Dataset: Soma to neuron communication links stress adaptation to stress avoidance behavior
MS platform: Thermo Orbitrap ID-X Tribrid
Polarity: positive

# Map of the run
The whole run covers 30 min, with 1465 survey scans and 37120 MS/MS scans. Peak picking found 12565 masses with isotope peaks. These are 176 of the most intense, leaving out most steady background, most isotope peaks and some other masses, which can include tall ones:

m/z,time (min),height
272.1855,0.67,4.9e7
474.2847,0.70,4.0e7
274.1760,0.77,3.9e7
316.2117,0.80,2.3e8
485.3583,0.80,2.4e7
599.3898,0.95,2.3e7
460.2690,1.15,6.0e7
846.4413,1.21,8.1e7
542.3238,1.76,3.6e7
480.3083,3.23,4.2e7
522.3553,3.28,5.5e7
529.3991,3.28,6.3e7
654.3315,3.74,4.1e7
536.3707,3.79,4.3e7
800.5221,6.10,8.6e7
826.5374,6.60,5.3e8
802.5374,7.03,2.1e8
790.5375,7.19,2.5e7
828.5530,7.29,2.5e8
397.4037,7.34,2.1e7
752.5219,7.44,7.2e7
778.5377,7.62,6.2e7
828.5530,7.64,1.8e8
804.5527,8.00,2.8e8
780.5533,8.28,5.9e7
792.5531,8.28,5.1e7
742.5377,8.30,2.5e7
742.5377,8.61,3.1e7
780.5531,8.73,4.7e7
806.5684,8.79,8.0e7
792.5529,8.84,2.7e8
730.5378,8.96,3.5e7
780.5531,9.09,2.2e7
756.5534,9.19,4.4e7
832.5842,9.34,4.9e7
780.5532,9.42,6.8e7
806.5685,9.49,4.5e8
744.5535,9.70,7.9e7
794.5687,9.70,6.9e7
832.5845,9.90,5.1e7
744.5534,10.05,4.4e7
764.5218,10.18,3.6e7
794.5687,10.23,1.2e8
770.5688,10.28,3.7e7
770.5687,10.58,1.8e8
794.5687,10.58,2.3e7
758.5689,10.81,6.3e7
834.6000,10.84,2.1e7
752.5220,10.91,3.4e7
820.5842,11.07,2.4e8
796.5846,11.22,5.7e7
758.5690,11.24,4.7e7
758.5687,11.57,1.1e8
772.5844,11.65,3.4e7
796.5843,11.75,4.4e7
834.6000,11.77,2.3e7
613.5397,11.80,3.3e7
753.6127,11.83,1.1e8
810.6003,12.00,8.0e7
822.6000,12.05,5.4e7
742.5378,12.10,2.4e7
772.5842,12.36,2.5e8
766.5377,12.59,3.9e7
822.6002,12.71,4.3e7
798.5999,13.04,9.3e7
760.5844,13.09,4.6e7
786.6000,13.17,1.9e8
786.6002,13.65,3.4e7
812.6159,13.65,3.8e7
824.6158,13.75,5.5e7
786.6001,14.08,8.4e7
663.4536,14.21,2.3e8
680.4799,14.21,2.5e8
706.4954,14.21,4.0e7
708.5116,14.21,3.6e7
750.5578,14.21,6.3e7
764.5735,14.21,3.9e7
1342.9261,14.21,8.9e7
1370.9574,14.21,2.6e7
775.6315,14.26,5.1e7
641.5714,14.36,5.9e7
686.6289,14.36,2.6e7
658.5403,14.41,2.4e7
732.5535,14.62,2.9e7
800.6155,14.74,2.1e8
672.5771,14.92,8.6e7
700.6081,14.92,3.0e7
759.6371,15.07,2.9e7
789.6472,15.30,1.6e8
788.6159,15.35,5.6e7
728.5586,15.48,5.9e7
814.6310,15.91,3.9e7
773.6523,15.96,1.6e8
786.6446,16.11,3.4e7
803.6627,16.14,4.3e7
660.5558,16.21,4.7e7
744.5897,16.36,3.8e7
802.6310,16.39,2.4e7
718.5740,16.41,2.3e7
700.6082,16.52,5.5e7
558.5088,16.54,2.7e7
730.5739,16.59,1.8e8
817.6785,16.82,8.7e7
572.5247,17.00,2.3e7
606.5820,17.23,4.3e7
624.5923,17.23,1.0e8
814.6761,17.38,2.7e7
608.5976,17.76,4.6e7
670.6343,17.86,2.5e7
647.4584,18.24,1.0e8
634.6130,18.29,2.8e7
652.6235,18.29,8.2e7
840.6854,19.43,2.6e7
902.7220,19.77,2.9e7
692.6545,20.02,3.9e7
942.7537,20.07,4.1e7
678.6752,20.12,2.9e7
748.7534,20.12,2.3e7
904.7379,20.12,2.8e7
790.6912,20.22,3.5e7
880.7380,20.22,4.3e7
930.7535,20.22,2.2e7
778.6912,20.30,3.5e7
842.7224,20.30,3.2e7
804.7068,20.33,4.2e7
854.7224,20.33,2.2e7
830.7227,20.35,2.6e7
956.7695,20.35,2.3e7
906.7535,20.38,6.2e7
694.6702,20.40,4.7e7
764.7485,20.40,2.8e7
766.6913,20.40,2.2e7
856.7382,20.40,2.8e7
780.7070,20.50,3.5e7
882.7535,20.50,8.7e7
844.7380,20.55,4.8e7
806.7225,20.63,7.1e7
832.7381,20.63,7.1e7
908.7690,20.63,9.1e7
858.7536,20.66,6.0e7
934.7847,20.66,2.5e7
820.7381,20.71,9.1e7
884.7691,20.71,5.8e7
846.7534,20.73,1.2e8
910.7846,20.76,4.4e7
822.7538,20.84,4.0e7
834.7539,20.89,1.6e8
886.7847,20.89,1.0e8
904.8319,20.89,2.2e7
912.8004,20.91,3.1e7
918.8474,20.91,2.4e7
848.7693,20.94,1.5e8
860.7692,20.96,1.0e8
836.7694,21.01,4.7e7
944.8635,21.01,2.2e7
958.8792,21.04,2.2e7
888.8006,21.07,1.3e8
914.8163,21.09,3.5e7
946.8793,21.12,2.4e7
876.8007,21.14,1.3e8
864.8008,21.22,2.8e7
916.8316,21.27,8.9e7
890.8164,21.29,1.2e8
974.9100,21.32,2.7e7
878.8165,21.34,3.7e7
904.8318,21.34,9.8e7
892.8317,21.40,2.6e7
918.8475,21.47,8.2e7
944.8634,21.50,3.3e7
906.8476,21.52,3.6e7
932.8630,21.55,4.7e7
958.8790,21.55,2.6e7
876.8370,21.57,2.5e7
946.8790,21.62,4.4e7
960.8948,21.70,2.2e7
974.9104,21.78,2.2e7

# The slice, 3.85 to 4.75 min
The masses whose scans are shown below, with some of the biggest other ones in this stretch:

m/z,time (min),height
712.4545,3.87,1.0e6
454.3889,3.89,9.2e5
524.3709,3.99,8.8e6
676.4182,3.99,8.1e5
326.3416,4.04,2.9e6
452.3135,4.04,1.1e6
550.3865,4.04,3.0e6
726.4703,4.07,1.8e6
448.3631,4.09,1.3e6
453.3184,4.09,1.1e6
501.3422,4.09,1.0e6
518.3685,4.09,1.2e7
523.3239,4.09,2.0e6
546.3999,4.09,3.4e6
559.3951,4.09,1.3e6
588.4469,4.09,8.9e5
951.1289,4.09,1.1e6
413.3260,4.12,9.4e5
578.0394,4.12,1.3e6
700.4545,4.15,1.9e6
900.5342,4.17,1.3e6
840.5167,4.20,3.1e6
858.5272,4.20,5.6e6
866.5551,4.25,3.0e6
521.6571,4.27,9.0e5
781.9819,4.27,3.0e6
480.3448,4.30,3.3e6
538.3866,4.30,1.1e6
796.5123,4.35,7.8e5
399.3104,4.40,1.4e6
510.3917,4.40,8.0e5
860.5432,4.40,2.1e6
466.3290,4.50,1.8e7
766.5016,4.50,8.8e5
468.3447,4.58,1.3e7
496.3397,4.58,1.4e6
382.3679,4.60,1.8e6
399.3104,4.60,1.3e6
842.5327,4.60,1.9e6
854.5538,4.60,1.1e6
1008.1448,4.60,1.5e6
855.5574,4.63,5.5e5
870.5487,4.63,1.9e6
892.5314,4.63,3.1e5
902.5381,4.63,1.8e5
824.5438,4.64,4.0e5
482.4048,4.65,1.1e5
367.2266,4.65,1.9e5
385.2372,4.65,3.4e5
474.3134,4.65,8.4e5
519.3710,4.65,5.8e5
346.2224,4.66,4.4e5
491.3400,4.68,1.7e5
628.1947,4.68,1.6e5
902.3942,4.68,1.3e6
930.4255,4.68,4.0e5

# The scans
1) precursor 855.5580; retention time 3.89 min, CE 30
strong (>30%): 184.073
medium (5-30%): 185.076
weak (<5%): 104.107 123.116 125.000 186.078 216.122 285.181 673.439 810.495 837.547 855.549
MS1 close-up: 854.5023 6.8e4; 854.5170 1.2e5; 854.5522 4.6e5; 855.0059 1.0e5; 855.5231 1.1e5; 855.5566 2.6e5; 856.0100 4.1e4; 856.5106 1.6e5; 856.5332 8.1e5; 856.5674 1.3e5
Best ion formula, uncertain: C46H81NO11P+. What was isolated is the M+1 isotope of that ion. The spectrum may be mixed.

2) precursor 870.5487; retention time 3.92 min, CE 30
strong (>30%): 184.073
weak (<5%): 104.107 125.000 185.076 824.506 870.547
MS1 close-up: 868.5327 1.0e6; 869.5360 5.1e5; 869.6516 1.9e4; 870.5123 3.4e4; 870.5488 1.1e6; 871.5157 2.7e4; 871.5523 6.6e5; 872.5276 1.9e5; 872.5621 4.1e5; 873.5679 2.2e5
Best ion formula, uncertain: C46H81NO12P+.
Peaks:
  870.547 precursor
  184.073 C5H15NO4P+
Ranked candidates for C46H81NO12P [M+H]+:
  CCCCCC(O)C=CC1C(=O)CC(O)C1CCCCCCC(=O)OCC(COP(=O)(O)OCC[N+](C)(C)C)OC(=O)CCCCCCCCc1oc(CCC)c(C)c1C (0.06)
  CCCCCC(O)C=CC1C(=O)CC(O)C1CCCCCCC(=O)OC(COC(=O)CCCCCCCCc1oc(CCC)c(C)c1C)COP(=O)(O)OCC[N+](C)(C)C (0.06)
  something else (0.88)

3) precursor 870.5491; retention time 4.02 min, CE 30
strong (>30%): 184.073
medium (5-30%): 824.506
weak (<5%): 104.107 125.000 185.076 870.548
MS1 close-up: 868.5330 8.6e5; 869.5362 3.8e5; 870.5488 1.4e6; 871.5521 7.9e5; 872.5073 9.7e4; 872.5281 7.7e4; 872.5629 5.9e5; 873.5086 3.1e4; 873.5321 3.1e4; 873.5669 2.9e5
Best ion formula, uncertain: C46H81NO12P+.
Peaks:
  870.548 precursor
  824.506 C44H75NO11P+ (loss of C2H6O)
  184.073 C5H15NO4P+
Ranked candidates for C46H81NO12P [M+H]+:
  CCCCCC(O)C=CC1C(=O)CC(O)C1CCCCCCC(=O)OCC(COP(=O)(O)OCC[N+](C)(C)C)OC(=O)CCCCCCCCc1oc(CCC)c(C)c1C (0.06)
  CCCCCC(O)C=CC1C(=O)CC(O)C1CCCCCCC(=O)OC(COC(=O)CCCCCCCCc1oc(CCC)c(C)c1C)COP(=O)(O)OCC[N+](C)(C)C (0.06)
  something else (0.88)

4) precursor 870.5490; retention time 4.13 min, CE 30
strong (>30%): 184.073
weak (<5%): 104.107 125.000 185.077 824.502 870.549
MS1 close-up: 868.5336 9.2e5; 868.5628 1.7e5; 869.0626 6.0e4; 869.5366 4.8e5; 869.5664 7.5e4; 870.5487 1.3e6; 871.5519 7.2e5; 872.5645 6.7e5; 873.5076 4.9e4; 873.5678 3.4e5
Best ion formula, uncertain: C46H81NO12P+.
Peaks:
  870.549 precursor
  184.073 C5H15NO4P+
Ranked candidates for C46H81NO12P [M+H]+:
  CCCCCC(O)C=CC1C(=O)CC(O)C1CCCCCCC(=O)OCC(COP(=O)(O)OCC[N+](C)(C)C)OC(=O)CCCCCCCCc1oc(CCC)c(C)c1C (0.06)
  CCCCCC(O)C=CC1C(=O)CC(O)C1CCCCCCC(=O)OC(COC(=O)CCCCCCCCc1oc(CCC)c(C)c1C)COP(=O)(O)OCC[N+](C)(C)C (0.06)
  something else (0.88)

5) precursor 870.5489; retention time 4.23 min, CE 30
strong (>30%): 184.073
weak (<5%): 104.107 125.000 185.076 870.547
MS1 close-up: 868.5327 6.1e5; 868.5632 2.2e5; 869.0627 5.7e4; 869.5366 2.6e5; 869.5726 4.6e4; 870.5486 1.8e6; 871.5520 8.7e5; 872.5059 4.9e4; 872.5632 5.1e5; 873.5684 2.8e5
Best ion formula, uncertain: C46H81NO12P+.
Peaks:
  870.547 precursor
  184.073 C5H15NO4P+
Ranked candidates for C46H81NO12P [M+H]+:
  CCCCCC(O)C=CC1C(=O)CC(O)C1CCCCCCC(=O)OCC(COP(=O)(O)OCC[N+](C)(C)C)OC(=O)CCCCCCCCc1oc(CCC)c(C)c1C (0.06)
  CCCCCC(O)C=CC1C(=O)CC(O)C1CCCCCCC(=O)OC(COC(=O)CCCCCCCCc1oc(CCC)c(C)c1C)COP(=O)(O)OCC[N+](C)(C)C (0.06)
  something else (0.88)

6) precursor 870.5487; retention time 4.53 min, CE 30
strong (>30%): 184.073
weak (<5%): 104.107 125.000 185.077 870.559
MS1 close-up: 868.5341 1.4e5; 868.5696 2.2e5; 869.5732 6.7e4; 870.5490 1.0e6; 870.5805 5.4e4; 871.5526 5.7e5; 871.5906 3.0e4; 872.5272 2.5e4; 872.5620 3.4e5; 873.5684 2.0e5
Best ion formula, uncertain: C46H81NO12P+.
Peaks:
  184.073 C5H15NO4P+
Ranked candidates for C46H81NO12P [M+H]+:
  CCCCCC(O)C=CC1C(=O)CC(O)C1CCCCCCC(=O)OCC(COP(=O)(O)OCC[N+](C)(C)C)OC(=O)CCCCCCCCc1oc(CCC)c(C)c1C (0.06)
  CCCCCC(O)C=CC1C(=O)CC(O)C1CCCCCCC(=O)OC(COC(=O)CCCCCCCCc1oc(CCC)c(C)c1C)COP(=O)(O)OCC[N+](C)(C)C (0.06)
  something else (0.88)

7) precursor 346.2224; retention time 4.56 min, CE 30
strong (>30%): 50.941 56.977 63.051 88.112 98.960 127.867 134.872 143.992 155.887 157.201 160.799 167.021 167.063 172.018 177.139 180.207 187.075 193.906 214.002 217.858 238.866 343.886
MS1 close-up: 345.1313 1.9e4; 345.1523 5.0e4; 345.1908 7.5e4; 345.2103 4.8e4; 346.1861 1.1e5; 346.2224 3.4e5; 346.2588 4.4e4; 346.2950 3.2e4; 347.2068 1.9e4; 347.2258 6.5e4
Best ion formula, uncertain: C17H32NO6+. This scan alone may not settle the call. Much of the strong signal is not assigned to this ion.

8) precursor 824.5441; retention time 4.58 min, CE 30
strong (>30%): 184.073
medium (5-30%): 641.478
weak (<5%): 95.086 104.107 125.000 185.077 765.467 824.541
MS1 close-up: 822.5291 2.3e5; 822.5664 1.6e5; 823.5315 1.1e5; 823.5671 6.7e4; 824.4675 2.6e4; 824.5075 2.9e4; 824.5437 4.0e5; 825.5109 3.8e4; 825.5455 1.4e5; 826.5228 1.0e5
Ion formula C45H79NO10P+; adduct and structure open.
Peaks:
  824.541 precursor
  641.478 C40H65O6+
  184.073 C5H15NO4P+

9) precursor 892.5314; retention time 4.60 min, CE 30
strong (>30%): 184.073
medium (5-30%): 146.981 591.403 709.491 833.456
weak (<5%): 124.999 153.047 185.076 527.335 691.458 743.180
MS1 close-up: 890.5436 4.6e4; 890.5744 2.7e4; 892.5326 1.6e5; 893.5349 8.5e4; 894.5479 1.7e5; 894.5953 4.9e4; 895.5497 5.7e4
Best ion formula, uncertain: C46H80NNaO12P+. This ion alone may not settle the call.
Peaks:
  833.456 C43H71NaO12P+ (loss of C3H9N)
  709.491 C42H71NaO5P+
  146.981 C2H5NaO4P+

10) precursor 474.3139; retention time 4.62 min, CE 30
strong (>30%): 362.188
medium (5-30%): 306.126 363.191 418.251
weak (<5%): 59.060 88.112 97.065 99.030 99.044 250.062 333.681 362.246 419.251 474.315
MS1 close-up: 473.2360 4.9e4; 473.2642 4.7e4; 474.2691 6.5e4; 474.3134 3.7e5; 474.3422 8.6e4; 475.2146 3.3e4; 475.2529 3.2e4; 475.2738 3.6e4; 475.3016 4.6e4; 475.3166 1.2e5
Best ion formula, uncertain: C28H45NO3P+.
Peaks:
  474.315 precursor
  418.251 C24H37NO3P+ (loss of C4H8)
  362.188 C20H29NO3P+
  88.112 C5H14N+
Ranked candidates for C28H44NO3P [M+H]+:
  CC(C)(C)c1ccc(OP(N)(=O)Oc2ccc(C(C)(C)C)cc2C(C)(C)C)c(C(C)(C)C)c1 (in silico) (0.18)
  something else (0.82)

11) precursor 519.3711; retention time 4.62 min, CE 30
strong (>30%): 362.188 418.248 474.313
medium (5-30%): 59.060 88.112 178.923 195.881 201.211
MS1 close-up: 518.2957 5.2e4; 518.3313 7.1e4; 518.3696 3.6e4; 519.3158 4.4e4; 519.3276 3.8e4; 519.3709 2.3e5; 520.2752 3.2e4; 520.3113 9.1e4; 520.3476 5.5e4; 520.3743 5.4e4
Losses from the precursor: C2H7N to 474.313. By mass alone: 88.112 C5H14N+, 59.060 C2H7N2+.

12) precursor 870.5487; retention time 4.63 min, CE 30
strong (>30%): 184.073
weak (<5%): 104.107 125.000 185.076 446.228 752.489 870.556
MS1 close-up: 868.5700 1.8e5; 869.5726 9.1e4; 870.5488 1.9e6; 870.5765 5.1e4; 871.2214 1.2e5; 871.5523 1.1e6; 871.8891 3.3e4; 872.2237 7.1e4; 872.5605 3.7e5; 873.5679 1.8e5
Best ion formula, uncertain: C46H81NO12P+.
Peaks:
  870.556 precursor
  184.073 C5H15NO4P+
Ranked candidates:
  CCCCCC(O)C=CC1C(=O)CC(O)C1CCCCCCC(=O)OC(COC(=O)CCCCCCCCc1oc(CCC)c(C)c1C)COP(=O)(O)OCC[N+](C)(C)C as [M+H]+ (0.15)
  CCCCCC(O)C=CC1C(=O)CC(O)C1CCCCCCC(=O)OCC(COP(=O)(O)OCC[N+](C)(C)C)OC(=O)CCCCCCCCc1oc(CCC)c(C)c1C as [M+H]+ (0.08)
  CCC=CCC(C=CC1C2CC(OO2)C1CC=CCCCC(=O)OC(COC(=O)CCCCCCCC=CCCCCCCCC)COP(=O)([O-])OCC[N+](C)(C)C)OO as [M+H]+ (0.03)
  something else (0.74)

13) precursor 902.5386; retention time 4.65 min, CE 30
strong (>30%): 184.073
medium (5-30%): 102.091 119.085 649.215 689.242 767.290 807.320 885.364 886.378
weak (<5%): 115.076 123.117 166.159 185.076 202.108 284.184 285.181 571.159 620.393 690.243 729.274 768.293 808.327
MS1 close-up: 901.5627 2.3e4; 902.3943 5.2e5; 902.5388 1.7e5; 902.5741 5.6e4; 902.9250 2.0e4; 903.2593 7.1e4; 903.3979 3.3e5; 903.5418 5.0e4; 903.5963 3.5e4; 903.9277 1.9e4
By mass alone: 119.085 C9H11+, 102.091 C5H12NO+. The spectrum may be mixed.

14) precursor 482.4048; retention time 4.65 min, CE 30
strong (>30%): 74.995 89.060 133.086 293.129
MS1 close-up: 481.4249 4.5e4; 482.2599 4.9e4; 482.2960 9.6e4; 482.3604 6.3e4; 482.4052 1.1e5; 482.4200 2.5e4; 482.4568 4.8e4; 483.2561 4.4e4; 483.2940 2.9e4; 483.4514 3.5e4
Ion formula C25H56NO7+; adduct and structure open. This scan alone may not settle the call. The spectrum may be mixed.

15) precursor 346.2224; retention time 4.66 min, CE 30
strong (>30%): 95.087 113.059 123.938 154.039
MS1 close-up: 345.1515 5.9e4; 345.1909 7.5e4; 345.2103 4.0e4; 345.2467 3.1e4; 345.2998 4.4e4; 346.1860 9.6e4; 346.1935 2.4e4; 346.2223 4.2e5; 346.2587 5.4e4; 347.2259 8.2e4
Best ion formula, uncertain: C17H32NO6+. This scan alone may not settle the call.

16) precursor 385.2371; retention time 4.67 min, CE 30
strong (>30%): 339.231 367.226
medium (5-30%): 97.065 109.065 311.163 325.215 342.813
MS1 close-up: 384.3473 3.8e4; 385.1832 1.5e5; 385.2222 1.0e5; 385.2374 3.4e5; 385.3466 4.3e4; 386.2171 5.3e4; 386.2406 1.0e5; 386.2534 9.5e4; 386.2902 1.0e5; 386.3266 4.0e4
Likely formula C24H32O4 ([M+H]+, ion C24H33O4+).
Peaks:
  367.226 C24H31O3+ (loss of H2O)
  339.231 C23H31O2+ (loss of CH2O2)
  325.215 C22H29O2+ (loss of C2H4O2)
  311.163 C20H23O3+ (loss of C4H10O)
  109.065 C7H9O+
  97.065 C6H9O+

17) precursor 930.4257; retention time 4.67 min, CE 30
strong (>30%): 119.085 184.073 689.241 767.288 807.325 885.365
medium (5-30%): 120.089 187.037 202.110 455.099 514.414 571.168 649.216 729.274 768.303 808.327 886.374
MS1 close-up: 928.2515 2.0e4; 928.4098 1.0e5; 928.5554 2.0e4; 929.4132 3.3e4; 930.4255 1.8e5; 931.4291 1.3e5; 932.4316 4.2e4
Losses from the precursor: C2H7N to 885.365. By mass alone: 119.085 C9H11+.

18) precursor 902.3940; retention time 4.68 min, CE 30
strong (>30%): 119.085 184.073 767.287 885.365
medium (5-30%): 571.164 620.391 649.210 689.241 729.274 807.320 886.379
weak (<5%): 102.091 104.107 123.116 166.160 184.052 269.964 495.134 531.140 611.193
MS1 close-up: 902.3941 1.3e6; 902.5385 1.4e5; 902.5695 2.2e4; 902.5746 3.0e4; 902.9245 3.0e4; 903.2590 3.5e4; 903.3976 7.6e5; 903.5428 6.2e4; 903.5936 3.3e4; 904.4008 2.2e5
Losses from the precursor: NH3 to 885.365. By mass alone: 119.085 C9H11+.

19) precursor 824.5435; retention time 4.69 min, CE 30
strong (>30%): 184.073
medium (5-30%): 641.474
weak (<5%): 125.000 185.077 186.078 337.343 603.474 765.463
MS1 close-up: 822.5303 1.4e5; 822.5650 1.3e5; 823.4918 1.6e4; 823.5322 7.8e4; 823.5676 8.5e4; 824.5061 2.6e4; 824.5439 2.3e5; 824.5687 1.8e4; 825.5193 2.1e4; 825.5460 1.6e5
Ion formula C45H79NO10P+; adduct and structure open. Likely class: Glycerophospholipids.
Peaks:
  641.474 C33H70O9P+
  184.073 C5H15NO4P+

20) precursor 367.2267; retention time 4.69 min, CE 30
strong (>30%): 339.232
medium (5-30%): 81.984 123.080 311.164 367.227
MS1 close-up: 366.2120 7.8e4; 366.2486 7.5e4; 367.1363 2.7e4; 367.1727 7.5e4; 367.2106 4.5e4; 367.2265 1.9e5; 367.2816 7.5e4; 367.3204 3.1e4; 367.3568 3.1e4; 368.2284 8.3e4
Comes out with scan 16, and the two masses fit one molecule, C24H32O4, as [M+H]+ there and [M+H-H2O]+ here. So this ion is probably C24H31O3+.
Peaks:
  367.227 precursor
  339.232 C23H31O2+ (loss of CO)
  311.164 C20H23O3+ (loss of C4H8)
  123.080 C8H11O+
Ranked candidates for C24H32O4 [M+H-H2O]+:
  2,2-bis(3-tert-butyl-4-hydroxyphenyl)butanoic acid, CCC(C(=O)O)(c1ccc(O)c(C(C)(C)C)c1)c1ccc(O)c(C(C)(C)C)c1 (0.07)
  2,2-bis(3-tert-butyl-4-hydroxy-5-methylphenyl)acetic acid, Cc1cc(C(C(=O)O)c2cc(C)c(O)c(C(C)(C)C)c2)cc(C(C)(C)C)c1O (0.04)
  something else (0.89)

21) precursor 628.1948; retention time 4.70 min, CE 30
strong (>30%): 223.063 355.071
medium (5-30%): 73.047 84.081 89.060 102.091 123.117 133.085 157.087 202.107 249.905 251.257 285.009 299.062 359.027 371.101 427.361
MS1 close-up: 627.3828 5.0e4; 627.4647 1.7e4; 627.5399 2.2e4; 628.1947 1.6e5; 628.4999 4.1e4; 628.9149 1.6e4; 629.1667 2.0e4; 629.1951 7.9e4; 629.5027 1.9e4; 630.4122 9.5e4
Reads as siloxane background ion.

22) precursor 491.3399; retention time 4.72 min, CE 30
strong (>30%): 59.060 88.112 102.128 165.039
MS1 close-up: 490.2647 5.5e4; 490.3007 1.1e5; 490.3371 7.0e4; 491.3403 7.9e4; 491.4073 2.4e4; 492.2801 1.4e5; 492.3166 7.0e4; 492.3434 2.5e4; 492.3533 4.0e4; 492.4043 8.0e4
Best ion formula, uncertain: C28H48N2O3P+. This ion alone may not settle the call.
Peaks:
  102.128 C6H16N+
  88.112 C5H14N+
  59.060 C2H7N2+

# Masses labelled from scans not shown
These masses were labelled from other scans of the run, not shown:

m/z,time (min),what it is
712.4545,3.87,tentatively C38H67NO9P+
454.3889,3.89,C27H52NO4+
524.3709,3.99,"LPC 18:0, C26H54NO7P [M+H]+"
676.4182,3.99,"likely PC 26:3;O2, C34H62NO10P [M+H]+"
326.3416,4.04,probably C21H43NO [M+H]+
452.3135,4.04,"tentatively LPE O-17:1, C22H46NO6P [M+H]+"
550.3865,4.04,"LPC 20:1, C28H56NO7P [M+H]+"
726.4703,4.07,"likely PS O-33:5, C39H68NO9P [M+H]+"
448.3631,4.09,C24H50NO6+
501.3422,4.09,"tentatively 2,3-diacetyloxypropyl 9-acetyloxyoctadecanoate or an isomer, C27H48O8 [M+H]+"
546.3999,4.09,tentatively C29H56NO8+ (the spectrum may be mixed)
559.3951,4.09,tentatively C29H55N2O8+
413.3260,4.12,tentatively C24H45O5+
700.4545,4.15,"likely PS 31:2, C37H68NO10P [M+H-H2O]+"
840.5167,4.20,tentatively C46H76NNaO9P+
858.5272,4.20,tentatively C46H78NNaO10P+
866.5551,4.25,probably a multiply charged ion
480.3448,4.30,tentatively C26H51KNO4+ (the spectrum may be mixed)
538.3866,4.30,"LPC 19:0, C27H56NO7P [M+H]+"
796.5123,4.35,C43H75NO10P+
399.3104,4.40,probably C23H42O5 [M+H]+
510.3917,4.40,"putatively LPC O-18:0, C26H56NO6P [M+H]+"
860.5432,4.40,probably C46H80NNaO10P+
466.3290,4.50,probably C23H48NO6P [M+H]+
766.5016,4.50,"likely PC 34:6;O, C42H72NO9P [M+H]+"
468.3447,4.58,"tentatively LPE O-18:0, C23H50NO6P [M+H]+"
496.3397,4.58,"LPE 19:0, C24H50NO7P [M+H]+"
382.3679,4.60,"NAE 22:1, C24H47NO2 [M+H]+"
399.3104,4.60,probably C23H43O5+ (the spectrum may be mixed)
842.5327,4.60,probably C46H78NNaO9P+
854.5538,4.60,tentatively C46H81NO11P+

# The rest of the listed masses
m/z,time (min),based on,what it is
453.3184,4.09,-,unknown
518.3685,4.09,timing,probably [M+NH4]+ of the molecule that gives 501.3422 (C27H48O8)
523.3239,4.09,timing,probably [M+Na]+ of the molecule that gives 501.3422 (C27H48O8)
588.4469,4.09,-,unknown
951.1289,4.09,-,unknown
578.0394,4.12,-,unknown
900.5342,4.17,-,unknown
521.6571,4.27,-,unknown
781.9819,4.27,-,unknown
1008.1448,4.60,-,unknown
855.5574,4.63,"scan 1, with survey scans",probably an isotope peak of 854.5538
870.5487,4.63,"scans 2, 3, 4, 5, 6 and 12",tentatively C46H81NO12P+
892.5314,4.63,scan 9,tentatively C46H80NNaO12P+
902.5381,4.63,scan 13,unknown
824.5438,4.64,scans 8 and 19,C45H79NO10P+
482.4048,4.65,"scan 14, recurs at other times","probably C25H56NO7+ (the spectrum may be mixed) (perhaps background, or a peak's tail)"
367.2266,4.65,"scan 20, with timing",probably [M+H-H2O]+ of the molecule that gives 385.2372 (C24H32O4)
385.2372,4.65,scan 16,probably C24H32O4 [M+H]+
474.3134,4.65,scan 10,tentatively C28H45NO3P+
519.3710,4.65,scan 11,unknown
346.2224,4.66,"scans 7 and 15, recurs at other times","tentatively C17H32NO6+ (the spectrum may be mixed) (perhaps background, or a peak's tail)"
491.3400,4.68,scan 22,tentatively C28H48N2O3P+
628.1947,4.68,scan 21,probably a siloxane background ion
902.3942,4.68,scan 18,unknown
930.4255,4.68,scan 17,unknown

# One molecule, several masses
- At 4.09 min, 3 masses probably come from one molecule, tentatively 2,3-diacetyloxypropyl 9-acetyloxyoctadecanoate or an isomer (C27H48O8): 501.3422 [M+H]+, 523.3239 [M+Na]+ and 518.3685 [M+NH4]+.
- At 4.65 min, 2 masses probably come from one molecule, C24H32O4: 385.2372 [M+H]+ and 367.2266 [M+H-H2O]+.